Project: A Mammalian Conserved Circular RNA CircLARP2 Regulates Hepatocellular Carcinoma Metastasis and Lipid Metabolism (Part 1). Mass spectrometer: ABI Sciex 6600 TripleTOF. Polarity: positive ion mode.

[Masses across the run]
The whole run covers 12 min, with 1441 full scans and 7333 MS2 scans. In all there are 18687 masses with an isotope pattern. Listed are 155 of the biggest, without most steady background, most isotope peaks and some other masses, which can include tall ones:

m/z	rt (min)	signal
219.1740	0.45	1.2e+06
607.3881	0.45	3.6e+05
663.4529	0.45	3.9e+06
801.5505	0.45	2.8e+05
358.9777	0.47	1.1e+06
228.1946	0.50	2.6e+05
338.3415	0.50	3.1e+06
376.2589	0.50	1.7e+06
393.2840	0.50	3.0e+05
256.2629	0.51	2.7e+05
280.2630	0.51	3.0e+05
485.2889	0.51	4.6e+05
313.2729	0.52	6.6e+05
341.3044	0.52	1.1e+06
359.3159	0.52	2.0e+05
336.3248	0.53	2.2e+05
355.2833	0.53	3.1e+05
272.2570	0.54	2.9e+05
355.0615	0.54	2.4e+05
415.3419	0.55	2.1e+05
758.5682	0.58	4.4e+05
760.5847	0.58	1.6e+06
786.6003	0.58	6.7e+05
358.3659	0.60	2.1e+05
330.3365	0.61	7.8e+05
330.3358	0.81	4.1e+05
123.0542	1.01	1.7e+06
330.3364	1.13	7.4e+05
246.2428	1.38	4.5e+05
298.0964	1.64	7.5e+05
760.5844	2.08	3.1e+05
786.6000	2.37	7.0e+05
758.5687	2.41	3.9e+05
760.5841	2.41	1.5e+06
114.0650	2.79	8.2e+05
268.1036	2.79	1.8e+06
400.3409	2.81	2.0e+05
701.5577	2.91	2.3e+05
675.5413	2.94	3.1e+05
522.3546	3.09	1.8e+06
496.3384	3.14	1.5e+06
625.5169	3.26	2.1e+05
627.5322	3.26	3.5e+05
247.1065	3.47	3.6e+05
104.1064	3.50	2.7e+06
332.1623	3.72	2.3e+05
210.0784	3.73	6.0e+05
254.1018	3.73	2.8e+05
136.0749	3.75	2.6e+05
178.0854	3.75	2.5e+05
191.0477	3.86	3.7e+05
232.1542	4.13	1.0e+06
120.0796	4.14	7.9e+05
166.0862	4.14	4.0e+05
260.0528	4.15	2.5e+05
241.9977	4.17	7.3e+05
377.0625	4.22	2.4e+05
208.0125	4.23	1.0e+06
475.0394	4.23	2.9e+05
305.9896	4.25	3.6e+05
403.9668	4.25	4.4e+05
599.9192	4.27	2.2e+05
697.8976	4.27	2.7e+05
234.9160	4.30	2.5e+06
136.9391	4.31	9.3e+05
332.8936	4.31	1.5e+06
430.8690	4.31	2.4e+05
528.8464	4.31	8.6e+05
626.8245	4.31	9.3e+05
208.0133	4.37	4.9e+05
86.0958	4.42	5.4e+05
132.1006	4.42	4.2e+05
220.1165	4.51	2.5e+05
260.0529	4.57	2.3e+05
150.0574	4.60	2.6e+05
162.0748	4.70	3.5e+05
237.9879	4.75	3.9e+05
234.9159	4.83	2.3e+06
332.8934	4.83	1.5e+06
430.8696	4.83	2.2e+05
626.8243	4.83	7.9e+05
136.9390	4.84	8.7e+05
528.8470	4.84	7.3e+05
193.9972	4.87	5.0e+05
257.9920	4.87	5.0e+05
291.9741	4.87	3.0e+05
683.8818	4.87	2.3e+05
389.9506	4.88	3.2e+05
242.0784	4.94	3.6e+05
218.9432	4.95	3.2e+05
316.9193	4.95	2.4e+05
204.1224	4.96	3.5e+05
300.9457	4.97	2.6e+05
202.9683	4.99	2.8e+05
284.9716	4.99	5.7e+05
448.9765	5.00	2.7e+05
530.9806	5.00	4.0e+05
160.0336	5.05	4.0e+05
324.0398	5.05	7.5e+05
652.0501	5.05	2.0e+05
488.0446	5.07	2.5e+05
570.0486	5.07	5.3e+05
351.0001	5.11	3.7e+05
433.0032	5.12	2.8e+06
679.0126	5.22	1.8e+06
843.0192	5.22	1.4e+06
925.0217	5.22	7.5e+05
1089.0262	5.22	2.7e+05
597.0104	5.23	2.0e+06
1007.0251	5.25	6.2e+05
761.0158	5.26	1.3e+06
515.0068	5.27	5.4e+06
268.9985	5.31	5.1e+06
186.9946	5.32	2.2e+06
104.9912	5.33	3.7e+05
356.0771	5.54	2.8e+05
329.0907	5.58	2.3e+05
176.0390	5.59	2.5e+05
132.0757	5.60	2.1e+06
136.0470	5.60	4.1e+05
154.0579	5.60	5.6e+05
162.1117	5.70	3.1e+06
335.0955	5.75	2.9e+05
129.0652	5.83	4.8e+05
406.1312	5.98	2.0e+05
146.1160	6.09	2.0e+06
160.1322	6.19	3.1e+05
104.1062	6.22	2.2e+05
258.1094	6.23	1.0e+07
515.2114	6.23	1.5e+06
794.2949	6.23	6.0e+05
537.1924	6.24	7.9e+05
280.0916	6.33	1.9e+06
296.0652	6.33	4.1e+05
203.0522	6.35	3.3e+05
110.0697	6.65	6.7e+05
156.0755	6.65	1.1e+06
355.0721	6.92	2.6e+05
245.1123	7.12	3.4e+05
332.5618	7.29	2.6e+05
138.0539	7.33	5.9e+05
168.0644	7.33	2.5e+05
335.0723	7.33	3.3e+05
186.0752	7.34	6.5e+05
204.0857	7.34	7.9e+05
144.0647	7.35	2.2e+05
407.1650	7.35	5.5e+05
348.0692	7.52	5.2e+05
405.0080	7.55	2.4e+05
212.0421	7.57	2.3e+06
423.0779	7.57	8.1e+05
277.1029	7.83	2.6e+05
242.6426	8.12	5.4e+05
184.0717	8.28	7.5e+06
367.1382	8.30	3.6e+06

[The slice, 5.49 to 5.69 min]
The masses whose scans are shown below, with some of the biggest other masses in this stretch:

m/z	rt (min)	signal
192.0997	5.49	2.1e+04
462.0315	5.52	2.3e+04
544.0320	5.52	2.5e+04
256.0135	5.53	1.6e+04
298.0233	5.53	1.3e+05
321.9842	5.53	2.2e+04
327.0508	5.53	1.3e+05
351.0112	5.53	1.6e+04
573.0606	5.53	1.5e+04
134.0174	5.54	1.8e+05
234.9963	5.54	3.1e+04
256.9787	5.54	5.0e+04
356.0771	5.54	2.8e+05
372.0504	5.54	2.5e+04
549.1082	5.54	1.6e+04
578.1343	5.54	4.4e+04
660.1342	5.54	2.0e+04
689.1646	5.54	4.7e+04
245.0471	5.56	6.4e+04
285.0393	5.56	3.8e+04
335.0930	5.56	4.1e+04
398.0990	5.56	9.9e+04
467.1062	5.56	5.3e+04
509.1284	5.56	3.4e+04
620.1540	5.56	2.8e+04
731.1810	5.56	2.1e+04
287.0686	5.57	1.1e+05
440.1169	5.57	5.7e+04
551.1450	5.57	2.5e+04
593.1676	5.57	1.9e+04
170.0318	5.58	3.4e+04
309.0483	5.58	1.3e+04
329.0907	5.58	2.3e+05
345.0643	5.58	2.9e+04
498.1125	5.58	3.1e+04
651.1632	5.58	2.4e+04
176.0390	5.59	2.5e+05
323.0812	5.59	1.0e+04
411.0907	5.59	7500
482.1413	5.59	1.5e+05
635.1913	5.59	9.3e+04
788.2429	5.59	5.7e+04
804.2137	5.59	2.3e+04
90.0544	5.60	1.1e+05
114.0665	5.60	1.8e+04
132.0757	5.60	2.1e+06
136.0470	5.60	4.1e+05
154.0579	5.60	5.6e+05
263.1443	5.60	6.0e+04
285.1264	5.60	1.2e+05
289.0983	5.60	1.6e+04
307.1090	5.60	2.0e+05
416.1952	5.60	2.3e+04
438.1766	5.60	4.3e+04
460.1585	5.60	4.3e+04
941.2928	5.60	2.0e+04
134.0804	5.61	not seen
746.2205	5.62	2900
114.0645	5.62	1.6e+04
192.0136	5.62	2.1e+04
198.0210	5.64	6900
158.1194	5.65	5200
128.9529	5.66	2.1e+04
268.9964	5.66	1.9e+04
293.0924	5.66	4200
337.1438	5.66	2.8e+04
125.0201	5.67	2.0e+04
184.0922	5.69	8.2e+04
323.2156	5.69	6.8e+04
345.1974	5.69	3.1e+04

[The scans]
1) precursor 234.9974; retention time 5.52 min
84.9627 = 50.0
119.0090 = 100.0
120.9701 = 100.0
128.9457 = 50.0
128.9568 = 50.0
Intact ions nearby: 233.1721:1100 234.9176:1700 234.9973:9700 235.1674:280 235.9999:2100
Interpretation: Reads as inorganic or metal-containing ion.

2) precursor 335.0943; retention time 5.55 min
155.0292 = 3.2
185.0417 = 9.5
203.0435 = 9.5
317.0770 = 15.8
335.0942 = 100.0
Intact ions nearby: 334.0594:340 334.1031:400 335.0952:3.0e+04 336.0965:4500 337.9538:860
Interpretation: Best ion formula, uncertain: C11H20NaO10+.

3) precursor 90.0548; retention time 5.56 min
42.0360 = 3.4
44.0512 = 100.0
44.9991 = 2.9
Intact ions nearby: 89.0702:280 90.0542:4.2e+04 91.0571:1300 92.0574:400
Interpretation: Composition C3H8NO2+; not identified further. A better scan would help confirm this.

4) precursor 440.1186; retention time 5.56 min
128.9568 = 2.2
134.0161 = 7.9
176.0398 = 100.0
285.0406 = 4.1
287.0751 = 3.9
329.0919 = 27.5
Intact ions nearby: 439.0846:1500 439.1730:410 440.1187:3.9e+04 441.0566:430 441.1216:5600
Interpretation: Tentative formulas, best first: C23H23ClN3O2S+ 0.19. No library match.

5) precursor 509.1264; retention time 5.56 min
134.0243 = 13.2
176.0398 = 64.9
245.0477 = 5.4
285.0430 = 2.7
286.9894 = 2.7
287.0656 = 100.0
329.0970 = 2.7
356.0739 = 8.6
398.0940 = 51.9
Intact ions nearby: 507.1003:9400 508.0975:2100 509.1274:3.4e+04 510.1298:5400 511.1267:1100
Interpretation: Tentative formulas, best first: C17H26N4O12P+ 0.12. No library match.

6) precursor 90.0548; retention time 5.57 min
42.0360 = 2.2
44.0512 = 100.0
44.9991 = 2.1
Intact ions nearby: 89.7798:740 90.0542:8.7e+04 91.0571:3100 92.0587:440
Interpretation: Composition C3H8NO2+; not identified further. A better scan would help confirm this.

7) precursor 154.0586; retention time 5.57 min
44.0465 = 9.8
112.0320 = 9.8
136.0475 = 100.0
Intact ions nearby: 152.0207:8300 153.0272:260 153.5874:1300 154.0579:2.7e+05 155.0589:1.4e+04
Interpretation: Best ion formula, uncertain: C4H9N3NaO2+.
Annotated peaks:
  136.0475 C4H7N3NaO+
Possible structures for C4H9N3O2 [M+Na]+ (probability):
  Creatine, CN(CC(=O)O)C(=N)N 48%
  other 52%

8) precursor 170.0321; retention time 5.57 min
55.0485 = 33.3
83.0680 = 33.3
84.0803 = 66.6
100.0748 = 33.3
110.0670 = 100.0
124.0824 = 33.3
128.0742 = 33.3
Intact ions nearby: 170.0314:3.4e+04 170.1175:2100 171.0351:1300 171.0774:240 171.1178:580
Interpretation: Comes out with scan 7, and together they fit one molecule, C4H9N3O2, as [M+Na]+ there and [M+K]+ here. So this ion is probably C4H9KN3O2+.

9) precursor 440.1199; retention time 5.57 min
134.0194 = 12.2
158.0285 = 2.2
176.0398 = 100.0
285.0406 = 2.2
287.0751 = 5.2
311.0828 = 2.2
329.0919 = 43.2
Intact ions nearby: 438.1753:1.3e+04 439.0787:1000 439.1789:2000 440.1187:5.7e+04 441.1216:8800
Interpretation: No confident formula. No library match.

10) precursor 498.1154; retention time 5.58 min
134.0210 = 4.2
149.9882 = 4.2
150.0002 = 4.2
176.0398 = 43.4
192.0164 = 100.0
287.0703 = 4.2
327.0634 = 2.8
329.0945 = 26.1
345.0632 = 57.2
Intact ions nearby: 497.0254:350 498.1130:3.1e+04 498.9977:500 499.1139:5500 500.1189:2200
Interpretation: Tentative formulas, best first: C20H24N3O10S+ 0.13. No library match.

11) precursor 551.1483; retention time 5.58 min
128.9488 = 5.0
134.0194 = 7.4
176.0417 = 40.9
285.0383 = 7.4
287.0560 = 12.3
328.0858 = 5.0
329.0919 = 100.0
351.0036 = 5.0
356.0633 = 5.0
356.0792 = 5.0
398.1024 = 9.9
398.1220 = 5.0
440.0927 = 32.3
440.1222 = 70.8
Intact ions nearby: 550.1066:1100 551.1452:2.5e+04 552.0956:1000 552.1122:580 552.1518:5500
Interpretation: Tentative formulas, best first: C24H27N2O13+ 0.10. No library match.

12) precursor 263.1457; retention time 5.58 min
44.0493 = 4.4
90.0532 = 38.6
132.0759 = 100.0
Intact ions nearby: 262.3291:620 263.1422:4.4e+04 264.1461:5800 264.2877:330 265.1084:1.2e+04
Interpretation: Elutes with scan 7, and the two masses fit one molecule, C4H9N3O2, as [M+Na]+ there and [2M+H]+ here. That would make the ion C8H19N6O4+.
Annotated peaks:
  44.0493 C2H6N+
  132.0759 C4H10N3O2+

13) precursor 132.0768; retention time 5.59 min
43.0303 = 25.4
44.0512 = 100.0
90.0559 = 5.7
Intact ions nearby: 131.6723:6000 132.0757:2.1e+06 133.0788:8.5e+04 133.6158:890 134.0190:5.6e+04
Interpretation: Appears at about the same time as scan 7, and together they fit one molecule, C4H9N3O2, as [M+Na]+ there and [M+H]+ here. That would make the ion C4H10N3O2+.

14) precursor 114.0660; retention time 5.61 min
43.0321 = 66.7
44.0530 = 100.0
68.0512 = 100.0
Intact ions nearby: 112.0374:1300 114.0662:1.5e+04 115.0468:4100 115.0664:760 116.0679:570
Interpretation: Composition C4H8N3O+; not identified further. A better scan would help confirm this. Much of the strong signal is not assigned to this ion.

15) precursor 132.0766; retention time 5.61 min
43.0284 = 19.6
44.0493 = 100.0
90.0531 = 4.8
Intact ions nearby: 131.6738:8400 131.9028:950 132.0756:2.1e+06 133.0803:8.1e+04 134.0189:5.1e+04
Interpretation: Elutes with scan 7, and the two masses fit one molecule, C4H9N3O2, as [M+Na]+ there and [M+H]+ here. Likely Creatine, CN(CC(=O)O)C(=N)N or a close isomer (C4H9N3O2, [M+H]+).
Annotated peaks:
  44.0493 C2H6N+
Possible structures for C4H9N3O2 [M+H]+ (probability):
  Creatine, CN(CC(=O)O)C(=N)N 48%
  other 52%

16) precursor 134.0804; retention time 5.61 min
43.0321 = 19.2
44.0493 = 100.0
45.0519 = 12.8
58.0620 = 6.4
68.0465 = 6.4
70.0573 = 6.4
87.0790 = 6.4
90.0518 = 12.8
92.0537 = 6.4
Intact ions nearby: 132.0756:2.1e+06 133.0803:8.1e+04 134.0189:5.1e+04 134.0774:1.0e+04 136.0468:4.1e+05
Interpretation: Ion C5H12NO3+, likely [M+H]+ of C5H11NO3; structure open.
Annotated peaks:
  44.0493 C2H6N+

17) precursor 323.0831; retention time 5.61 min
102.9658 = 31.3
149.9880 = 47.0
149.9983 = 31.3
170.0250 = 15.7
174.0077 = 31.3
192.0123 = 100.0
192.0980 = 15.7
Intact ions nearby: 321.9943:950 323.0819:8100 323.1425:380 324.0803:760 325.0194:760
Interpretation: Tentative formulas, best first: C15H16FN2O3S+ 0.71. The first would be C15H15FN2O3S as [M+H]+. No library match.

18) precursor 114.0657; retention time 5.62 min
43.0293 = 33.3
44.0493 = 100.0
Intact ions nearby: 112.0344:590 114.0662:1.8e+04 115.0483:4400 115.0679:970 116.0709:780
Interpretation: Likely Creatinine, CN1CC(=O)NC1=N or a close isomer (C4H7N3O, [M+H]+).
Annotated peaks:
  44.0493 C2H6N+
Possible structures for C4H7N3O [M+H]+ (probability):
  Creatinine, CN1CC(=O)NC1=N 35%
  other 65%

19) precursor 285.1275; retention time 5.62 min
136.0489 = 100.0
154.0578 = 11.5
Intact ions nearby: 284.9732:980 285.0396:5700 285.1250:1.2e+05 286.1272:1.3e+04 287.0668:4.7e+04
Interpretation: Appears at about the same time as scan 7, and together they fit one molecule, C4H9N3O2, as [M+Na]+ there and [2M+Na]+ here. That would make the ion C8H18N6NaO4+.
Possible structures for C4H9N3O2 [2M+Na]+ (probability):
  3-Guanidinopropionic acid, NC(N)=NCCC(=O)O 23%
  other 77%

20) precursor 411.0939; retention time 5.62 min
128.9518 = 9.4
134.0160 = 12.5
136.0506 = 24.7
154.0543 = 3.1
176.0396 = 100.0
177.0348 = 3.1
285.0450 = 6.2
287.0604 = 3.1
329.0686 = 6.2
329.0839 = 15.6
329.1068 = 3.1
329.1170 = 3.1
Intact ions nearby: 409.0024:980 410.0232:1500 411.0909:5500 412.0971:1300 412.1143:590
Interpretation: Tentative formulas, best first: C15H25O9P2+ 0.22. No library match.

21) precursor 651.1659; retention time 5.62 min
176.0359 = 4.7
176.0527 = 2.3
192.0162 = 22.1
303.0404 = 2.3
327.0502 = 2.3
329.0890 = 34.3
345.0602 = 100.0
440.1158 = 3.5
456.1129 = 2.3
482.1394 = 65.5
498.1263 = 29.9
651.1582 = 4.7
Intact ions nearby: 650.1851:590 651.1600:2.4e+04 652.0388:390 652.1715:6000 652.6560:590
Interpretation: Tentative formulas, best first: C28H31N2O16+ 0.21. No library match.

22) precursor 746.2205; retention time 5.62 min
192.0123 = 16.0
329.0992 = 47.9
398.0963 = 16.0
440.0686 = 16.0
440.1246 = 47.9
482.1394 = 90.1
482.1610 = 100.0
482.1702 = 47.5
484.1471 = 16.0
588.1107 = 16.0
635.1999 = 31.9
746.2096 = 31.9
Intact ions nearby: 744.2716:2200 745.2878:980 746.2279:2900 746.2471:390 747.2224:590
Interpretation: Tentative formulas, best first: C42H36NO12+ 0.19. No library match.

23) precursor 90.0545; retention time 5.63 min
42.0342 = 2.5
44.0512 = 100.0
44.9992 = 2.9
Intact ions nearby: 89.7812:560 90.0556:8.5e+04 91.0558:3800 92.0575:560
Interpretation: Composition C3H8NO2+; not identified further. May be an in-source fragment.

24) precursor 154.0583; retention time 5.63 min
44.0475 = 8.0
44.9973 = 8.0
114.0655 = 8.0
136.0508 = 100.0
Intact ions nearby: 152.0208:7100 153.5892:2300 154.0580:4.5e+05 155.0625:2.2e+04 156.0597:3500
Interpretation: Elutes with scan 15, and the two masses fit one molecule, C4H9N3O2, as [M+H]+ there and [M+Na]+ here. That would make the ion C4H9N3NaO2+.

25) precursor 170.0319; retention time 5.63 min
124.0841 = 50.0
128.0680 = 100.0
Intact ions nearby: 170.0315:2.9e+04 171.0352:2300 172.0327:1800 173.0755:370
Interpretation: Appears at about the same time as scan 15, and together they fit one molecule, C4H9N3O2, as [M+H]+ there and [M+K]+ here. So this ion is probably C4H9KN3O2+.

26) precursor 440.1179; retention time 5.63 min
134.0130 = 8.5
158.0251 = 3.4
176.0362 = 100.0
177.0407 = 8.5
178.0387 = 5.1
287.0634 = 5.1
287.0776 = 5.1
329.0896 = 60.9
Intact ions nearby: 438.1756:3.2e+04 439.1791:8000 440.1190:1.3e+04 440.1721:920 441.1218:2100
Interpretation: No confident formula. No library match.

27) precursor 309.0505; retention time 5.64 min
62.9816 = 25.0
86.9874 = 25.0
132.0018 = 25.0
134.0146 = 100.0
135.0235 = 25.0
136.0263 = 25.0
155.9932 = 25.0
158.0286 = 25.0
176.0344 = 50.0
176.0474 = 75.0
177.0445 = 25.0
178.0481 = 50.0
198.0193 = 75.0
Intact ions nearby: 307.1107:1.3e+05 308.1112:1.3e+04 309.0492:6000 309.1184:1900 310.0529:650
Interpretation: Tentative formulas, best first: C11H14N2NaO5S+ 0.22. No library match.

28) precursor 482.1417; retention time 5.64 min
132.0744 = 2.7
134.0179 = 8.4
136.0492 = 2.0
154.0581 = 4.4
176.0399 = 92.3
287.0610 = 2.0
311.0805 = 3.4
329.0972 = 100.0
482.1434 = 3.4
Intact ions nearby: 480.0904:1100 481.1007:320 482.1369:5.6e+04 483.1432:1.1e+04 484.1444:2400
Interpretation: No confident formula. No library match.

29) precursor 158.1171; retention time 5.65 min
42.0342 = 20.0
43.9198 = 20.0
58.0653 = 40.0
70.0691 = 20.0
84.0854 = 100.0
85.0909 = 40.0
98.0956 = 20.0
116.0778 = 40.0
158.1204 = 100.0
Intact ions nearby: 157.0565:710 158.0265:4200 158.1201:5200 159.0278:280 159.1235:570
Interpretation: Neutral losses: C2H4O2 to 98.0956. Fragments with one fitting formula: 98.0956 C6H12N+, 58.0653 C3H8N+, 42.0342 C2H4N+. No confident formula. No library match.

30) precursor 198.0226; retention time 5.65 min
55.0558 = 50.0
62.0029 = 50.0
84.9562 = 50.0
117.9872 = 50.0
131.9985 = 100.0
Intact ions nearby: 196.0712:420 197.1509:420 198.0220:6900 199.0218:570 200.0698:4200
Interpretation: Reads as inorganic or metal-containing ion. A better scan would help confirm this.

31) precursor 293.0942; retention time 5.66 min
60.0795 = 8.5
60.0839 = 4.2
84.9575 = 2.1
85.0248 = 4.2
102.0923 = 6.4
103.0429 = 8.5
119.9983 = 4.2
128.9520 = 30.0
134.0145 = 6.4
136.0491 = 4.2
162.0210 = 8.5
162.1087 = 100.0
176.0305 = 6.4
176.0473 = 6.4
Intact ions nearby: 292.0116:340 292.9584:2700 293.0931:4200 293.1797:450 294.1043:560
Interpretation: Fragments with one fitting formula: 102.0923 C5H12NO+, 60.0795 C3H10N+. No confident formula. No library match.

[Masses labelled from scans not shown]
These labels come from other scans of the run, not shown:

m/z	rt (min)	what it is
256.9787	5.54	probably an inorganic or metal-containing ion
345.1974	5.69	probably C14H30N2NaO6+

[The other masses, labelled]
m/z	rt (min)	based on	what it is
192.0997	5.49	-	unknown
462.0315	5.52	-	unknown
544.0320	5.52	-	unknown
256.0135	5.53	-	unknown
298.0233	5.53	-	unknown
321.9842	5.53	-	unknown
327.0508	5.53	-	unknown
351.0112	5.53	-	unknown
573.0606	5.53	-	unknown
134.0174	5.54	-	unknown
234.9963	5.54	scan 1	probably an inorganic or metal-containing ion
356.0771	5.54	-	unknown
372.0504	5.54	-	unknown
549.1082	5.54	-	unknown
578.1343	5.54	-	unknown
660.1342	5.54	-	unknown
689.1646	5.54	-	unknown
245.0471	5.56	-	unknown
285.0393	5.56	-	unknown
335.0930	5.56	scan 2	tentatively C11H20NaO10+
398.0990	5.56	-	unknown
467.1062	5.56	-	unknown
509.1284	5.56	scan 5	unknown
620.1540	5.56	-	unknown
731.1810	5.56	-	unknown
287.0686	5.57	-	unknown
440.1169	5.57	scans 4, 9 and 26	unknown
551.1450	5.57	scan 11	unknown
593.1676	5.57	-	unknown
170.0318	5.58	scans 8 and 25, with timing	probably [M+K]+ of the molecule that gives 132.0757 (likely Creatine or an isomer)
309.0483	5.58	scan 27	unknown
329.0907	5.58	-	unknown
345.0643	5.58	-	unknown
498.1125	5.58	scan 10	unknown
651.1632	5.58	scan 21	unknown
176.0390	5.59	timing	probably [M+2Na-H]+ of the molecule that gives 132.0757 (likely Creatine or an isomer)
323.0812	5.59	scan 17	unknown
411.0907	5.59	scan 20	unknown
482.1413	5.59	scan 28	unknown
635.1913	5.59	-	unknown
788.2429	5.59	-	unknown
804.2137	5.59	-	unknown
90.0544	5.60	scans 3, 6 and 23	probably C3H8NO2+
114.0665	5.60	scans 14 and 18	likely Creatinine or an isomer, C4H7N3O [M+H]+
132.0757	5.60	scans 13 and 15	likely Creatine or an isomer, C4H9N3O2 [M+H]+
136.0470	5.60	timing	probably [M+Na]+ of the molecule that gives 114.0665 (likely Creatinine or an isomer)
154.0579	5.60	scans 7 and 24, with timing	probably [M+Na]+ of the molecule that gives 132.0757 (likely Creatine or an isomer)
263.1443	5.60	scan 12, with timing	probably [2M+H]+ of the molecule that gives 132.0757 (likely Creatine or an isomer)
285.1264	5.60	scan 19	tentatively C8H18N6NaO4+, which with 307.1090 fits [M+Na]+ of C8H18N6O4
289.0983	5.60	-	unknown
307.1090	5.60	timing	probably [M+2Na-H]+ of the molecule that gives 285.1264 (tentatively C8H18N6O4)
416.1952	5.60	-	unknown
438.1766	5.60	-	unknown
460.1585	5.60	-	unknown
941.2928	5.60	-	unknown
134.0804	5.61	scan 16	probably C5H11NO3 [M+H]+ (not in the survey scan, so doubtful)
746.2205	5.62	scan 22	unknown
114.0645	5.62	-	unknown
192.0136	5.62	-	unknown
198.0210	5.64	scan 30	probably an inorganic or metal-containing ion
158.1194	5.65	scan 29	unknown
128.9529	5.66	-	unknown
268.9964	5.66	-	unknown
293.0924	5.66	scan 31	unknown
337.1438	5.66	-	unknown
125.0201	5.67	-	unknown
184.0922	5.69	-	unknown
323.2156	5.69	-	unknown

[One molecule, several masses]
- At 5.60 min, 5 masses probably come from one molecule, likely Creatine or an isomer (C4H9N3O2): 132.0757 [M+H]+, 154.0579 [M+Na]+, 170.0318 [M+K]+, 176.0390 [M+2Na-H]+ and 263.1443 [2M+H]+.
- At 5.60 min, 2 masses probably come from one molecule, likely Creatinine or an isomer (C4H7N3O): 114.0665 [M+H]+ and 136.0470 [M+Na]+.
- At 5.60 min, 2 masses probably come from one molecule, C8H18N6O4: 285.1264 [M+Na]+ and 307.1090 [M+2Na-H]+.